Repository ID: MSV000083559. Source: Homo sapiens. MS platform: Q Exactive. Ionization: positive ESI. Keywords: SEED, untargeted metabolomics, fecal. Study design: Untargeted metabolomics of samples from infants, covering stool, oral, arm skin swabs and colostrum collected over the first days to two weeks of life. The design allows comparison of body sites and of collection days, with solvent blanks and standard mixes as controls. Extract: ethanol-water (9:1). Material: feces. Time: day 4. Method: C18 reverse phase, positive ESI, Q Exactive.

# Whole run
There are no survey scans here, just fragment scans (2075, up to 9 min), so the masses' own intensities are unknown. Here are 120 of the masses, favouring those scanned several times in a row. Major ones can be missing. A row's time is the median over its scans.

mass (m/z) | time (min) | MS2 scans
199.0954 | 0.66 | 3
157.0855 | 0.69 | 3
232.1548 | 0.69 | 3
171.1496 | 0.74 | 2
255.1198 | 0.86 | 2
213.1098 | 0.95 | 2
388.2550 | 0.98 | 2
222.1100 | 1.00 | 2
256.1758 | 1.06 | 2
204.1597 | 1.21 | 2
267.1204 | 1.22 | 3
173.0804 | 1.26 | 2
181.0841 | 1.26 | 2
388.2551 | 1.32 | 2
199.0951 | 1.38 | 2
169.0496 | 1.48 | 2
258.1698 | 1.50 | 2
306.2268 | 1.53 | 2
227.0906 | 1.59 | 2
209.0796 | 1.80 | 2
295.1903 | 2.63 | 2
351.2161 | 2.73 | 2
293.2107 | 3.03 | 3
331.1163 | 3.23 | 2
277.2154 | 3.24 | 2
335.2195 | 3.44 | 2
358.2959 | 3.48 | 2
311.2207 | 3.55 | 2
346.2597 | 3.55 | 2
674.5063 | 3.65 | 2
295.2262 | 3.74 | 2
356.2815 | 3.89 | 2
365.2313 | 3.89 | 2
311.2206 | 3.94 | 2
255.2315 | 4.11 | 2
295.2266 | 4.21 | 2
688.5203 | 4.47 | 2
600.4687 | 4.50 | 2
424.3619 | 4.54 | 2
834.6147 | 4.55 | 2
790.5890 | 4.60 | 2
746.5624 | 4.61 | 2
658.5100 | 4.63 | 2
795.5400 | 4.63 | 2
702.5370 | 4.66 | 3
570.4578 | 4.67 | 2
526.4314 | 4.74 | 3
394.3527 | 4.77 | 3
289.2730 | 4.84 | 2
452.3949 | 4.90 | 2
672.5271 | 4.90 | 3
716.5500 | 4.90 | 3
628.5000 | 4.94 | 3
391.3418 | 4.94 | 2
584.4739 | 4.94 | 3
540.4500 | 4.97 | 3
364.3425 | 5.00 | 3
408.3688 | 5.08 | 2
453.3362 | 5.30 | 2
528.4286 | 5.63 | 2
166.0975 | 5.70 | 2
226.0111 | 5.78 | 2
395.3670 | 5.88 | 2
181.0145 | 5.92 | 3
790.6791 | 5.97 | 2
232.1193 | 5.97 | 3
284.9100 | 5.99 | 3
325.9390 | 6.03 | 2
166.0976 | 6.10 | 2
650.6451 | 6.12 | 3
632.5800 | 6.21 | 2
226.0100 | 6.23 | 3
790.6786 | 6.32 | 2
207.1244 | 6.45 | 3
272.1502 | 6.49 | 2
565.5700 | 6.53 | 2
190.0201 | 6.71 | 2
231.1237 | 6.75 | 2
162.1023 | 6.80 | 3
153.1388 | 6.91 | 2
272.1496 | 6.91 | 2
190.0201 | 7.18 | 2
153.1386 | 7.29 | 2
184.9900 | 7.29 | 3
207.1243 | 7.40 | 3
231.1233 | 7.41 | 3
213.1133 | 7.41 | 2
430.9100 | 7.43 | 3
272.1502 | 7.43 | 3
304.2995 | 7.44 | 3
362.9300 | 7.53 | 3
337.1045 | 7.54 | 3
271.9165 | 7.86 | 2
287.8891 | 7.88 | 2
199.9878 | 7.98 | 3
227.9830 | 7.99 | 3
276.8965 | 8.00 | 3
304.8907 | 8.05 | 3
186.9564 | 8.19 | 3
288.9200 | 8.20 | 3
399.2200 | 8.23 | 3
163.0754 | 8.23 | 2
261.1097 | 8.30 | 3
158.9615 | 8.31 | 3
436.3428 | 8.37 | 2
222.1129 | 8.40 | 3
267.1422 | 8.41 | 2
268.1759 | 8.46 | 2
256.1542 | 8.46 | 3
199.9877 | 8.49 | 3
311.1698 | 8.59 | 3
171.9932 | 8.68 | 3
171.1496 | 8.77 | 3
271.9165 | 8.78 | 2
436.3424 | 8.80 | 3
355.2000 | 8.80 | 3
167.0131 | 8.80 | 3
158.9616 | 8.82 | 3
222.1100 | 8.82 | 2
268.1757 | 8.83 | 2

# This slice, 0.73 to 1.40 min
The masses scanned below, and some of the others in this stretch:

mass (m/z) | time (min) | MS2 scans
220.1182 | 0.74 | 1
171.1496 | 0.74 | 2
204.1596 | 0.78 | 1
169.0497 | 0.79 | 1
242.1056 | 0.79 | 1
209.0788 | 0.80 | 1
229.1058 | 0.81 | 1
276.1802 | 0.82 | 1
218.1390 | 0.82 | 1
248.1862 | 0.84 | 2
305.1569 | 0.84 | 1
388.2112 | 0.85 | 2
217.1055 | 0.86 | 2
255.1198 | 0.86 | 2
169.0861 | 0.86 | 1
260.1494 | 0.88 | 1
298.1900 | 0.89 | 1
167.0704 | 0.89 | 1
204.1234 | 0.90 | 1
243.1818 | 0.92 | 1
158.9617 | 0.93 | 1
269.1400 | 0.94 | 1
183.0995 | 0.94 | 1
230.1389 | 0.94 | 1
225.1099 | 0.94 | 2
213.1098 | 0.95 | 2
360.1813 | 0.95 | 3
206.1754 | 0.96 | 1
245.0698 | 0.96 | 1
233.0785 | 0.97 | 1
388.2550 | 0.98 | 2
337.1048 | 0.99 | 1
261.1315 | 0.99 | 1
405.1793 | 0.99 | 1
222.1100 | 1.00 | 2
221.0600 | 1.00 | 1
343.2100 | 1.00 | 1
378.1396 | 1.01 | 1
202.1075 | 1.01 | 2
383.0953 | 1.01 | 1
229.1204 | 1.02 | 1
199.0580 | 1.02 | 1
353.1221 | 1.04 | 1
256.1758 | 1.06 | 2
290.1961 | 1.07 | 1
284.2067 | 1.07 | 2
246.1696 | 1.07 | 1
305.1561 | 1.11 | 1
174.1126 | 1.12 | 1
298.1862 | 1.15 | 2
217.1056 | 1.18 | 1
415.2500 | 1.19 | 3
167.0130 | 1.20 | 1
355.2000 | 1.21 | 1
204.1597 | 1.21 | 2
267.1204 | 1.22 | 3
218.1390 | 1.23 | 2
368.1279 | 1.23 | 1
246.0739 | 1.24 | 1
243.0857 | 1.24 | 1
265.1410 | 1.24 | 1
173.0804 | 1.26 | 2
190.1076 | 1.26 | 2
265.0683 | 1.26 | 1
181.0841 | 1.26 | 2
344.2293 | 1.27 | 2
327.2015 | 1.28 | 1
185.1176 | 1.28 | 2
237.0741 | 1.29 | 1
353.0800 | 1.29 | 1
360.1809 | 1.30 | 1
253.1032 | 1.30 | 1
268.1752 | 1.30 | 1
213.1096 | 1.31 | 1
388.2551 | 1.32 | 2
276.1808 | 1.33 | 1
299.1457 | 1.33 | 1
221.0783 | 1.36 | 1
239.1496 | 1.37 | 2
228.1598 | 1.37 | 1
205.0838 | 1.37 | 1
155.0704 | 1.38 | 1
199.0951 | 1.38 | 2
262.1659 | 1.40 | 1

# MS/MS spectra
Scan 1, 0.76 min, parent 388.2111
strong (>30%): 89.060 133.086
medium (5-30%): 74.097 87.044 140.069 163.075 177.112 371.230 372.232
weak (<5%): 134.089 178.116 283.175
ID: Tentative composition C22H30NO5+. Confidence 0.64.
Annotated peaks: m/z 163.075 C10H11O2+; m/z 87.044 C4H7O2+; m/z 74.097 C4H12N+

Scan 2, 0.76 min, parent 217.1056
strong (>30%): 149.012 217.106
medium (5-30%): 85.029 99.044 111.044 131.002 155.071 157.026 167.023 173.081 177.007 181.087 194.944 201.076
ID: Tentative composition C9H14N4NaO+. This scan alone may not settle the call.

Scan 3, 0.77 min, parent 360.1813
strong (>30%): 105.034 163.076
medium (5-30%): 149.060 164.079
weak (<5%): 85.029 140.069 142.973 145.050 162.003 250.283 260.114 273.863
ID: [M+NH4]+ of C20H22O5; best candidate, uncertain: Di(propylene glycol) dibenzoate, CC(COCC(C)OC(=O)c1ccccc1)OC(=O)c1ccccc1. Confidence 0.62. Class: Benzene and substituted derivatives.
Annotated peaks: m/z 163.076 C10H11O2+; m/z 149.060 C9H9O2+; m/z 105.034 C7H5O+
Ranked candidates for C20H22O5 [M+NH4]+: Di(propylene glycol) dibenzoate, CC(COCC(C)OC(=O)c1ccccc1)OC(=O)c1ccccc1, p=0.62; 2-(2-benzoyloxypropoxy)propyl benzoate, CC(COC(=O)c1ccccc1)OCC(C)OC(=O)c1ccccc1, p=0.14; 2-(1-benzoyloxypropan-2-yloxy)propyl benzoate, CC(COC(=O)c1ccccc1)OC(C)COC(=O)c1ccccc1, p=0.06; 3-(3-benzoyloxypropoxy)propyl benzoate, O=C(OCCCOCCCOC(=O)c1ccccc1)c1ccccc1, p=0.04; something else, p=0.14

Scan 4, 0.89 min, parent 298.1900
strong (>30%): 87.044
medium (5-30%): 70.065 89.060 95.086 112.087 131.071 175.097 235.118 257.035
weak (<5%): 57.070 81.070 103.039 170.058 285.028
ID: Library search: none. Formula: undetermined. Fragments with one fitting formula: 95.086 C7H11+, 89.060 C4H9O2+, 87.044 C4H7O2+, 70.065 C4H8N+. Commonly read as 70.065 (proline immonium), though other structures fit.

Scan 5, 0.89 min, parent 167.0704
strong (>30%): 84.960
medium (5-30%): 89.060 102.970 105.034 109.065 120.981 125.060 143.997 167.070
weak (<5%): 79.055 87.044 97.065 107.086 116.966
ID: The ion is C9H11O3+. Much of the strong signal is not assigned to this ion.

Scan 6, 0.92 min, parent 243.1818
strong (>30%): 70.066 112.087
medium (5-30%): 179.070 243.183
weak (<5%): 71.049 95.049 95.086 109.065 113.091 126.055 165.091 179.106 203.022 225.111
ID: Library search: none. Ranked ion formulas (unconfirmed): C11H23N4O2+, score 0.19. Fragments with one fitting formula: 70.066 C4H8N+. Commonly read as 70.066 (proline immonium), though other structures fit.

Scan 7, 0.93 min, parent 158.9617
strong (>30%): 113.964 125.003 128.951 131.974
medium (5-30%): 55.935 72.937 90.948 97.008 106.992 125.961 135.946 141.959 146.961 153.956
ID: Likely salt cluster ion. Confidence 0.80.

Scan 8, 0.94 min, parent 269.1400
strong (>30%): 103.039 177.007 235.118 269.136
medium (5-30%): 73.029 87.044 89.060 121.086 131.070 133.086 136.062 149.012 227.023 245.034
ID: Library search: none. Formula: undetermined. Fragments with one fitting formula: 121.086 C5H13O3+, 103.039 C4H7O3+, 89.060 C4H9O2+, 87.044 C4H7O2+, 73.029 C3H5O2+. Commonly read as 89.060 (polyethylene glycol unit), though other structures fit.

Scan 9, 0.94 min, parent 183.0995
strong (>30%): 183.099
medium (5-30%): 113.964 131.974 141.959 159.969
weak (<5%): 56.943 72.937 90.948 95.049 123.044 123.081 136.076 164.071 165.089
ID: Tentative composition C6H11N6O+. This scan alone may not settle the call.

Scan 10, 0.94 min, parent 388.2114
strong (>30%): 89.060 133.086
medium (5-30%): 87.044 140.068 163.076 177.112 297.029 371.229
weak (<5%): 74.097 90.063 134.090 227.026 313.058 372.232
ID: Tentative composition C22H30NO5+. This scan alone may not settle the call. Confidence 0.77.
Annotated peaks: m/z 163.076 C10H11O2+; m/z 87.044 C4H7O2+; m/z 74.097 C4H12N+

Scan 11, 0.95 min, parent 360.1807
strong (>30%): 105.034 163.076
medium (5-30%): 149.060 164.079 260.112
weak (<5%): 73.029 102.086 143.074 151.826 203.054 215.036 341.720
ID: [M+NH4]+ of C20H22O5; best candidate, uncertain: Di(propylene glycol) dibenzoate, CC(COCC(C)OC(=O)c1ccccc1)OC(=O)c1ccccc1. Confidence 0.62. Class: Benzene and substituted derivatives.
Annotated peaks: m/z 163.076 C10H11O2+; m/z 149.060 C9H9O2+; m/z 105.034 C7H5O+
Ranked candidates for C20H22O5 [M+NH4]+: Di(propylene glycol) dibenzoate, CC(COCC(C)OC(=O)c1ccccc1)OC(=O)c1ccccc1, p=0.62; 2-(2-benzoyloxypropoxy)propyl benzoate, CC(COC(=O)c1ccccc1)OCC(C)OC(=O)c1ccccc1, p=0.14; 2-(1-benzoyloxypropan-2-yloxy)propyl benzoate, CC(COC(=O)c1ccccc1)OC(C)COC(=O)c1ccccc1, p=0.06; 3-(3-benzoyloxypropoxy)propyl benzoate, O=C(OCCCOCCCOC(=O)c1ccccc1)c1ccccc1, p=0.04; something else, p=0.14

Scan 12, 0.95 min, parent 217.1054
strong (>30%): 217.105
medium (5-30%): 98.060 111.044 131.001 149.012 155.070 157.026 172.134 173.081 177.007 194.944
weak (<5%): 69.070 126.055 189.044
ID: Tentative composition C9H14N4NaO+. This scan alone may not settle the call.

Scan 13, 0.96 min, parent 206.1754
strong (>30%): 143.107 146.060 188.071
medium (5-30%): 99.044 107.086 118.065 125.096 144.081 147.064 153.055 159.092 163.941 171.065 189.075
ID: The ion is C10H24NO3+. This scan alone may not settle the call. Much of the strong signal is not assigned to this ion.

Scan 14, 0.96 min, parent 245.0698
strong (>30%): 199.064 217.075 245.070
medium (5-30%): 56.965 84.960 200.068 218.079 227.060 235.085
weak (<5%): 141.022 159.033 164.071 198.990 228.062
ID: Likely metal adduct ion. Confidence 0.85.

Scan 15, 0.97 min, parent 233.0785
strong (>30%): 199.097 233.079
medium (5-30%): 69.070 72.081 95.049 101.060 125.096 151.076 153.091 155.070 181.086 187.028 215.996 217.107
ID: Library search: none. Formula: undetermined. Fragments with one fitting formula: 72.081 C4H10N+, 69.070 C5H9+.

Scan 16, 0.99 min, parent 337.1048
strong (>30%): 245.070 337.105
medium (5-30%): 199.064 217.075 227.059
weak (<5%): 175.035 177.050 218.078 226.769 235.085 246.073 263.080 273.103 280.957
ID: Tentative composition C18H18NaO5+. This scan alone may not settle the call.

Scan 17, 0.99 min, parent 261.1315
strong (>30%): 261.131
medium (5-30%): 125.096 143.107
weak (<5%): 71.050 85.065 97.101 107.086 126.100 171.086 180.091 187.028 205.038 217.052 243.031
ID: [M+Na]+ of C10H22O6, probably pentaethylene glycol, OCCOCCOCCOCCOCCO. Confidence 0.76. Class: Organooxygen compounds. This ion alone may not settle the call.
Annotated peaks: m/z 261.131 precursor; m/z 143.107 C8H15O2+; m/z 125.096 C8H13O+; m/z 107.086 C8H11+; m/z 97.101 C7H13+; m/z 85.065 C5H9O+; m/z 71.050 C4H7O+

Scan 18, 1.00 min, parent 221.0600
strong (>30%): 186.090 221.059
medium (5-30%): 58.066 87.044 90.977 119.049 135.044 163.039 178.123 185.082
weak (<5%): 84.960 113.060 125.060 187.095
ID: The ion is C10H10ClN4+. This scan alone may not settle the call.

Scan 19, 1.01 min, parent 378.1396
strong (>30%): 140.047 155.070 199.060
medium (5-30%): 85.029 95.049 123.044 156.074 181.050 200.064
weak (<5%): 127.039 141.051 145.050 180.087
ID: Glucosyringic acid, COc1cc(C(=O)O)cc(OC)c1OC1OC(CO)C(O)C(O)C1O or a close isomer (C15H20O10, [M+NH4]+). Confidence 0.94. Class: Tannins.
Annotated peaks: m/z 199.060 C9H11O5+; m/z 181.050 C9H9O4+; m/z 180.087 C6H14NO5+; m/z 155.070 C8H11O3+; m/z 145.050 C6H9O4+; m/z 140.047 C7H8O3+•; m/z 123.044 C7H7O2+; m/z 95.049 C6H7O+; m/z 85.029 C4H5O2+
Ranked candidates for C15H20O10 [M+NH4]+: Glucosyringic acid, COc1cc(C(=O)O)cc(OC)c1OC1OC(CO)C(O)C(O)C1O, p=0.40; Benzoic acid + 1O, 2MeO, O-Hex, COc1cc(C(=O)OC2OC(CO)C(O)C(O)C2O)cc(OC)c1O, p=0.12; something else, p=0.48

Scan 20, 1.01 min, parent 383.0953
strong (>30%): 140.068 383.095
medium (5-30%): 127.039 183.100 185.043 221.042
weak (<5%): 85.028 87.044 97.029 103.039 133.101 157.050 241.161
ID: Elutes with scan 19, and together they fit one molecule, C15H20O10, as [M+NH4]+ there and [M+Na]+ here. That would make the ion C15H20NaO10+.
Annotated peaks: m/z 383.095 precursor; m/z 221.042 C9H10NaO5+; m/z 185.043 C6H10NaO5+; m/z 183.100 C8H16NaO3+; m/z 157.050 C7H9O4+; m/z 133.101 C10H13+; m/z 127.039 C6H7O3+; m/z 103.039 C4H7O3+; m/z 97.029 C5H5O2+; m/z 87.044 C4H7O2+; m/z 85.028 C4H5O2+
Ranked candidates for C15H20O10 [M+Na]+: Glucosyringic acid, COc1cc(C(=O)O)cc(OC)c1OC1OC(CO)C(O)C(O)C1O, p=0.06; Benzoic acid + 1O, 2MeO, O-Hex, COc1cc(C(=O)OC2OC(CO)C(O)C(O)C2O)cc(OC)c1O, p=0.04; something else, p=0.90

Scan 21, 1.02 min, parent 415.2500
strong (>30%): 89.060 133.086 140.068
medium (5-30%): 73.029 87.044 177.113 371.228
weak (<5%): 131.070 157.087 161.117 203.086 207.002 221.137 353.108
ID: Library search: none. Formula: undetermined. Fragments with one fitting formula: 89.060 C4H9O2+, 87.044 C4H7O2+, 73.029 C3H5O2+. Commonly read as 89.060 (polyethylene glycol unit), though other structures fit.

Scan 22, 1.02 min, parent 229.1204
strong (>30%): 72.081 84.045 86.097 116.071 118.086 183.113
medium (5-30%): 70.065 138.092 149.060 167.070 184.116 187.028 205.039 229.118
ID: Ion C10H17N2O4+, likely [M+H]+ of C10H16N2O4; structure open. Confidence 0.87. Class: Carboxylic acids and derivatives.
Annotated peaks: m/z 229.118 precursor; m/z 183.113 C9H15N2O2+ (CH2O2 lost); m/z 167.070 C9H11O3+ (CH6N2O lost); m/z 149.060 C9H9O2+; m/z 138.092 C8H12NO+ (C2H5NO3 lost); m/z 118.086 C5H12NO2+; m/z 116.071 C5H10NO2+; m/z 86.097 C5H12N+; m/z 84.045 C4H6NO+; m/z 72.081 C4H10N+; m/z 70.065 C4H8N+
Ranked candidates for C10H16N2O4 [M+H]+: Pyroglutamylvaline, CC(C)C(NC(=O)C1CCC(=O)N1)C(=O)O, p=0.23; Hydroxyprolyl-Proline, O=C(O)C1CCCN1C(=O)C1CC(O)CN1, p=0.03; CC(C)C(N)C(=O)N1C(=O)CCC1C(=O)O, p=0.03; something else, p=0.71

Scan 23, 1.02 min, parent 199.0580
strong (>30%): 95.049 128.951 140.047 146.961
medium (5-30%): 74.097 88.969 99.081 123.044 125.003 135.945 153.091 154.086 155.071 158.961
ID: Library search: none. Formula: undetermined.

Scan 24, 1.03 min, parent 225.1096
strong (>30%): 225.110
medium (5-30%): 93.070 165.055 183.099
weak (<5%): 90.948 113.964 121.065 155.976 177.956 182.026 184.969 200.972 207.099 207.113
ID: Tentative composition C10H18NaO4+. This scan alone may not settle the call.

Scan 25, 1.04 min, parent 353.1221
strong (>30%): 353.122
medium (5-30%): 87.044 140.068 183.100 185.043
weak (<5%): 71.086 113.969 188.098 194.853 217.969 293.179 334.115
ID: Tentative composition C15H22NaO8+. This scan alone may not settle the call.

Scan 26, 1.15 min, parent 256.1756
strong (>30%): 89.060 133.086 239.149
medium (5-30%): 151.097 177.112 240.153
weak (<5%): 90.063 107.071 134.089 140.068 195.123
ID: Appears at about the same time as scan 17, and together they fit one molecule, C10H22O6, as [M+Na]+ there and [M+NH4]+ here. pentaethylene glycol, OCCOCCOCCOCCOCCO; C10H22O6, [M+NH4]+. No standard was run. Confidence 0.91. Class: Organooxygen compounds.
Annotated peaks: m/z 239.149 C10H23O6+ (NH3 lost); m/z 195.123 C8H19O5+ (*OCCOCCOCCOCCO); m/z 177.112 C8H17O4+ (*CCOCCOCCOCCO); m/z 151.097 C6H15O4+ (*OCCOCCOCCO); m/z 133.086 C6H13O3+ (*CCOCCOCCO); m/z 89.060 C4H9O2+ (*CCOCCO)
Ranked candidates for C10H22O6 [M+NH4]+: pentaethylene glycol, OCCOCCOCCOCCOCCO, p=0.91; something else, p=0.09

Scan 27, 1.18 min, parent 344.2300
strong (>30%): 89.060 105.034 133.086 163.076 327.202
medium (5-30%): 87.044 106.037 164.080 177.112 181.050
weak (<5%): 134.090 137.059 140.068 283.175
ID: [M+NH4]+ of C14H30O8, probably heptaethylene glycol, OCCOCCOCCOCCOCCOCCOCCO. Confidence 0.89. Class: Organooxygen compounds.
Annotated peaks: m/z 327.202 C14H31O8+ (NH3 lost); m/z 177.112 C8H17O4+ (*CCOCCOCCOCCO); m/z 163.076 C10H11O2+; m/z 133.086 C6H13O3+ (*CCOCCOCCO); m/z 105.034 C7H5O+; m/z 89.060 C4H9O2+ (*CCOCCO); m/z 87.044 C4H7O2+
Ranked candidates for C14H30O8 [M+NH4]+: heptaethylene glycol, OCCOCCOCCOCCOCCOCCOCCO, p=0.89; something else, p=0.11

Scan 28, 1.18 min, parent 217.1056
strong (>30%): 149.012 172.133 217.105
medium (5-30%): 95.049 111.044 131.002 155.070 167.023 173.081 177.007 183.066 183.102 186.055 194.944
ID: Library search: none. Formula: undetermined.

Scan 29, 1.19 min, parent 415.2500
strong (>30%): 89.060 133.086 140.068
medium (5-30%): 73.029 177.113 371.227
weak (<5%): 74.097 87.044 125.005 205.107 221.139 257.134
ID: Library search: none. Formula: undetermined. Fragments with one fitting formula: 89.060 C4H9O2+, 73.029 C3H5O2+. Commonly read as 89.060 (polyethylene glycol unit), though other structures fit.

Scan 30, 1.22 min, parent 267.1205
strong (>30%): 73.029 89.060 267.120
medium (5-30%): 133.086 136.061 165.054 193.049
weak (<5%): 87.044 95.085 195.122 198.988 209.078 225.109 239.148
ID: Ion C12H20NaO5+, likely [M+Na]+ of C12H20O5; structure open. This scan alone may not settle the call. Confidence 0.77.
Annotated peaks: m/z 267.120 precursor; m/z 225.109 C10H18NaO4+ (C2H2O lost); m/z 209.078 C9H14NaO4+ (C3H6O lost); m/z 195.122 C8H19O5+ (C4HNa lost); m/z 193.049 C8H10NaO4+ (C4H10O lost); m/z 165.054 C9H9O3+; m/z 133.086 C6H13O3+; m/z 95.085 C7H11+; m/z 89.060 C4H9O2+; m/z 87.044 C4H7O2+; m/z 73.029 C3H5O2+

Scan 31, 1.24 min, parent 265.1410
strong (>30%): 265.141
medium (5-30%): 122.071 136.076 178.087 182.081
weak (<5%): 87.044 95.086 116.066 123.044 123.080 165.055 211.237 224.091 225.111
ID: Tentative composition C13H22NaO4+. This ion alone may not settle the call.

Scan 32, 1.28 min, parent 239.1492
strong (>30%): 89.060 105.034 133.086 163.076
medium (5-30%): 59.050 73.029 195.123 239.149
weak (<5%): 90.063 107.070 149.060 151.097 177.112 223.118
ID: [M+H]+ of C10H22O6; probably pentaethylene glycol, OCCOCCOCCOCCOCCO or a near isomer. Confidence 0.73. Class: Organooxygen compounds.
Annotated peaks: m/z 239.149 precursor; m/z 195.123 C8H19O5+ (C2H4O lost); m/z 177.112 C8H17O4+ (C2H6O2 lost); m/z 151.097 C6H15O4+ (C4H8O2 lost); m/z 133.086 C6H13O3+; m/z 105.034 C7H5O+; m/z 89.060 C4H9O2+; m/z 73.029 C3H5O2+; m/z 59.050 C3H7O+
Ranked candidates for C10H22O6 [M+H]+: pentaethylene glycol, OCCOCCOCCOCCOCCO, p=0.46; something else, p=0.54

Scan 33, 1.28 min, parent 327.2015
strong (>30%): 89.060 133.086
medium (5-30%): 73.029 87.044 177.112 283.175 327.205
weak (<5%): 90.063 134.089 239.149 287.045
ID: [M+H]+ of C14H30O8; best candidate, uncertain: heptaethylene glycol, OCCOCCOCCOCCOCCOCCOCCO. Confidence 0.59. Class: Organooxygen compounds.
Annotated peaks: m/z 327.205 precursor; m/z 283.175 C12H27O7+ (C2H4O lost); m/z 177.112 C8H17O4+; m/z 133.086 C6H13O3+; m/z 89.060 C4H9O2+; m/z 87.044 C4H7O2+; m/z 73.029 C3H5O2+
Ranked candidates for C14H30O8 [M+H]+: heptaethylene glycol, OCCOCCOCCOCCOCCOCCOCCO, p=0.59; something else, p=0.41

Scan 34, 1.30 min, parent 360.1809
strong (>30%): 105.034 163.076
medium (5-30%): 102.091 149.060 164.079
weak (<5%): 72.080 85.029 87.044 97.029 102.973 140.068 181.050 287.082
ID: [M+NH4]+ of C20H22O5; best candidate, uncertain: Di(propylene glycol) dibenzoate, CC(COCC(C)OC(=O)c1ccccc1)OC(=O)c1ccccc1. Confidence 0.61. Class: Benzene and substituted derivatives.
Annotated peaks: m/z 181.050 C9H9O4+; m/z 163.076 C10H11O2+; m/z 149.060 C9H9O2+; m/z 105.034 C7H5O+; m/z 85.029 C4H5O2+
Ranked candidates for C20H22O5 [M+NH4]+: Di(propylene glycol) dibenzoate, CC(COCC(C)OC(=O)c1ccccc1)OC(=O)c1ccccc1, p=0.61; 2-(2-benzoyloxypropoxy)propyl benzoate, CC(COC(=O)c1ccccc1)OCC(C)OC(=O)c1ccccc1, p=0.14; 2-(1-benzoyloxypropan-2-yloxy)propyl benzoate, CC(COC(=O)c1ccccc1)OC(C)COC(=O)c1ccccc1, p=0.06; 3-(3-benzoyloxypropoxy)propyl benzoate, O=C(OCCCOCCCOC(=O)c1ccccc1)c1ccccc1, p=0.04; something else, p=0.15

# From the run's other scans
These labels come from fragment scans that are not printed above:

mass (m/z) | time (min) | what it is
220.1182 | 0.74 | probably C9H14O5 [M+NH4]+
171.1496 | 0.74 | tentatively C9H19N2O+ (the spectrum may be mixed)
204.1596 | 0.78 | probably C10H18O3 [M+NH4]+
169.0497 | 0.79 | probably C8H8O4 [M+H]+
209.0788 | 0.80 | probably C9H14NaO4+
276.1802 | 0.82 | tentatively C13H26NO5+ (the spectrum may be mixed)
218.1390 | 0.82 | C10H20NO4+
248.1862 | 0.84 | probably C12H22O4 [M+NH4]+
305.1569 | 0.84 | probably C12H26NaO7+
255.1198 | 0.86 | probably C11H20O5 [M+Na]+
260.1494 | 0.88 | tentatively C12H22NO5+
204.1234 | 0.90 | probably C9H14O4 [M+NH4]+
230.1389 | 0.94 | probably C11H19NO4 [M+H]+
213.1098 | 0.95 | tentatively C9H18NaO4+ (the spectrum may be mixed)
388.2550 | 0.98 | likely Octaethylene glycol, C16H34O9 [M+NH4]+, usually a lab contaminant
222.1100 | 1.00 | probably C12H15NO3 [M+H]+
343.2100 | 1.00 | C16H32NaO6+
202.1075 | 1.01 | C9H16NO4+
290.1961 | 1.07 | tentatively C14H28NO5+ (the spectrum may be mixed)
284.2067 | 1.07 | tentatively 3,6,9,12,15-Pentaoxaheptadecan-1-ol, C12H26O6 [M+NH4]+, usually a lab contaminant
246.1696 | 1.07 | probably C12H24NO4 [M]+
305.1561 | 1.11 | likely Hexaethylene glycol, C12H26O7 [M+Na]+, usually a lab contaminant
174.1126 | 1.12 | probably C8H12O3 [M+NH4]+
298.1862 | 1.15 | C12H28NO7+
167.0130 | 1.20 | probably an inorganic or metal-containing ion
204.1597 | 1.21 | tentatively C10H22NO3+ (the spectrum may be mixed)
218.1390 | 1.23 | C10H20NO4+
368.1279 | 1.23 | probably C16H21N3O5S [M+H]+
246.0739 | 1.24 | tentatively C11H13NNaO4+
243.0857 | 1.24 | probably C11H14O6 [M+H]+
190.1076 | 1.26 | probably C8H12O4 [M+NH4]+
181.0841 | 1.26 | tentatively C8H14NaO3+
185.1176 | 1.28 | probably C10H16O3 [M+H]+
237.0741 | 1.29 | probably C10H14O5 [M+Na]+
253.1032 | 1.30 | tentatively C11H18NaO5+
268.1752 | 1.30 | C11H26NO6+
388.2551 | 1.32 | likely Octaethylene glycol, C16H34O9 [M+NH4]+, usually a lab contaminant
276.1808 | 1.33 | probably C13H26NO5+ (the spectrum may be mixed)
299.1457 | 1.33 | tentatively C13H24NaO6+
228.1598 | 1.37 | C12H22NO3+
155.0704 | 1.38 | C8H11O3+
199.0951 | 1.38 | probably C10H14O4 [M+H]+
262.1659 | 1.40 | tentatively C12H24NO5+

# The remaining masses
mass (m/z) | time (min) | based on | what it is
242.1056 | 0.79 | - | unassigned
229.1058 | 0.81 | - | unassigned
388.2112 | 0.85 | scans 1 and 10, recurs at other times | tentatively C22H30NO5+ (perhaps background, or a peak's tail)
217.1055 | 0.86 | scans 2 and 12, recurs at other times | tentatively C9H14N4NaO+ (perhaps background, or a peak's tail)
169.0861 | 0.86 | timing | probably [M+H-H2O]+ of the molecule that gives 204.1234 (C9H14O4)
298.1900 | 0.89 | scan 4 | unassigned
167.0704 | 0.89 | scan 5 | probably C9H11O3+ (the spectrum may be mixed)
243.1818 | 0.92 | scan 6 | unassigned
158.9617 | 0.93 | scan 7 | probably a salt cluster ion
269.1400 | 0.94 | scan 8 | unassigned
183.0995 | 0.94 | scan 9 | tentatively C6H11N6O+
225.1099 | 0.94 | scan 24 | tentatively C10H18NaO4+
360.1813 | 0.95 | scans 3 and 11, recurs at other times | tentatively Di(propylene glycol) dibenzoate, C20H22O5 [M+NH4]+, usually a lab contaminant (perhaps background, or a peak's tail)
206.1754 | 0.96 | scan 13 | probably C10H24NO3+ (the spectrum may be mixed)
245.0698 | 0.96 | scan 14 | probably a metal adduct ion
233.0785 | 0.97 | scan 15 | unassigned
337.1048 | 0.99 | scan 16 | tentatively C18H18NaO5+
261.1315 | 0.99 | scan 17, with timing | probably [M+Na]+ of the molecule that gives 256.1758 (pentaethylene glycol), usually a lab contaminant
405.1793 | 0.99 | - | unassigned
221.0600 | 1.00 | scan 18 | probably C10H10ClN4+
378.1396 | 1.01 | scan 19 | Glucosyringic acid or an isomer, C15H20O10 [M+NH4]+
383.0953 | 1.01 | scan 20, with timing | probably [M+Na]+ of the molecule that gives 378.1396 (Glucosyringic acid or an isomer)
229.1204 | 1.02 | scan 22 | probably C10H16N2O4 [M+H]+
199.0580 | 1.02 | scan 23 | unassigned
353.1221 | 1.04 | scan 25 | tentatively C15H22NaO8+
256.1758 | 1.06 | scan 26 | pentaethylene glycol, C10H22O6 [M+NH4]+, usually a lab contaminant
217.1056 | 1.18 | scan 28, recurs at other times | unassigned (perhaps background, or a peak's tail)
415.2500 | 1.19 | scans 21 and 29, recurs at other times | unassigned (perhaps background, or a peak's tail)
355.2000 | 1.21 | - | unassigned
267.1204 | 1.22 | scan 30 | probably C12H20O5 [M+Na]+
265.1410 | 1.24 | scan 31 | tentatively C13H22NaO4+
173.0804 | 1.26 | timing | probably [M+H]+ of the molecule that gives 190.1076 (C8H12O4)
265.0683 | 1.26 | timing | probably [M+Na]+ of the molecule that gives 243.0857 (C11H14O6)
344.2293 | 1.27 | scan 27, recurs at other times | likely heptaethylene glycol, C14H30O8 [M+NH4]+, usually a lab contaminant (perhaps background, or a peak's tail)
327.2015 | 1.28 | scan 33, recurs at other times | tentatively heptaethylene glycol, C14H30O8 [M+H]+, usually a lab contaminant (perhaps background, or a peak's tail)
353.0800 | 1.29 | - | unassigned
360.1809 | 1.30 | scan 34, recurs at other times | tentatively Di(propylene glycol) dibenzoate, C20H22O5 [M+NH4]+, usually a lab contaminant (perhaps background, or a peak's tail)
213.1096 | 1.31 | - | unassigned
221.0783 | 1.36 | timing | probably [M+Na]+ of the molecule that gives 199.0951 (C10H14O4)
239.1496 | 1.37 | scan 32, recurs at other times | likely pentaethylene glycol or an isomer, C10H22O6 [M+H]+, usually a lab contaminant (perhaps background, or a peak's tail)
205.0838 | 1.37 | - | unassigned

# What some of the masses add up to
- At 0.90 min, 2 masses probably come from one molecule, C9H14O4: 204.1234 [M+NH4]+ and 169.0861 [M+H-H2O]+.
- At 1.01 min, 2 masses probably come from one molecule, Glucosyringic acid or an isomer (C15H20O10): 378.1396 [M+NH4]+ and 383.0953 [M+Na]+.
- At 1.06 min, 2 masses probably come from one molecule, pentaethylene glycol (C10H22O6), usually a lab contaminant: 256.1758 [M+NH4]+ and 261.1315 [M+Na]+.
- At 1.24 min, 2 masses probably come from one molecule, C11H14O6: 243.0857 [M+H]+ and 265.0683 [M+Na]+.
- At 1.26 min, 2 masses probably come from one molecule, C8H12O4: 190.1076 [M+NH4]+ and 173.0804 [M+H]+.
- At 1.38 min, 2 masses probably come from one molecule, C10H14O4: 199.0951 [M+H]+ and 221.0783 [M+Na]+.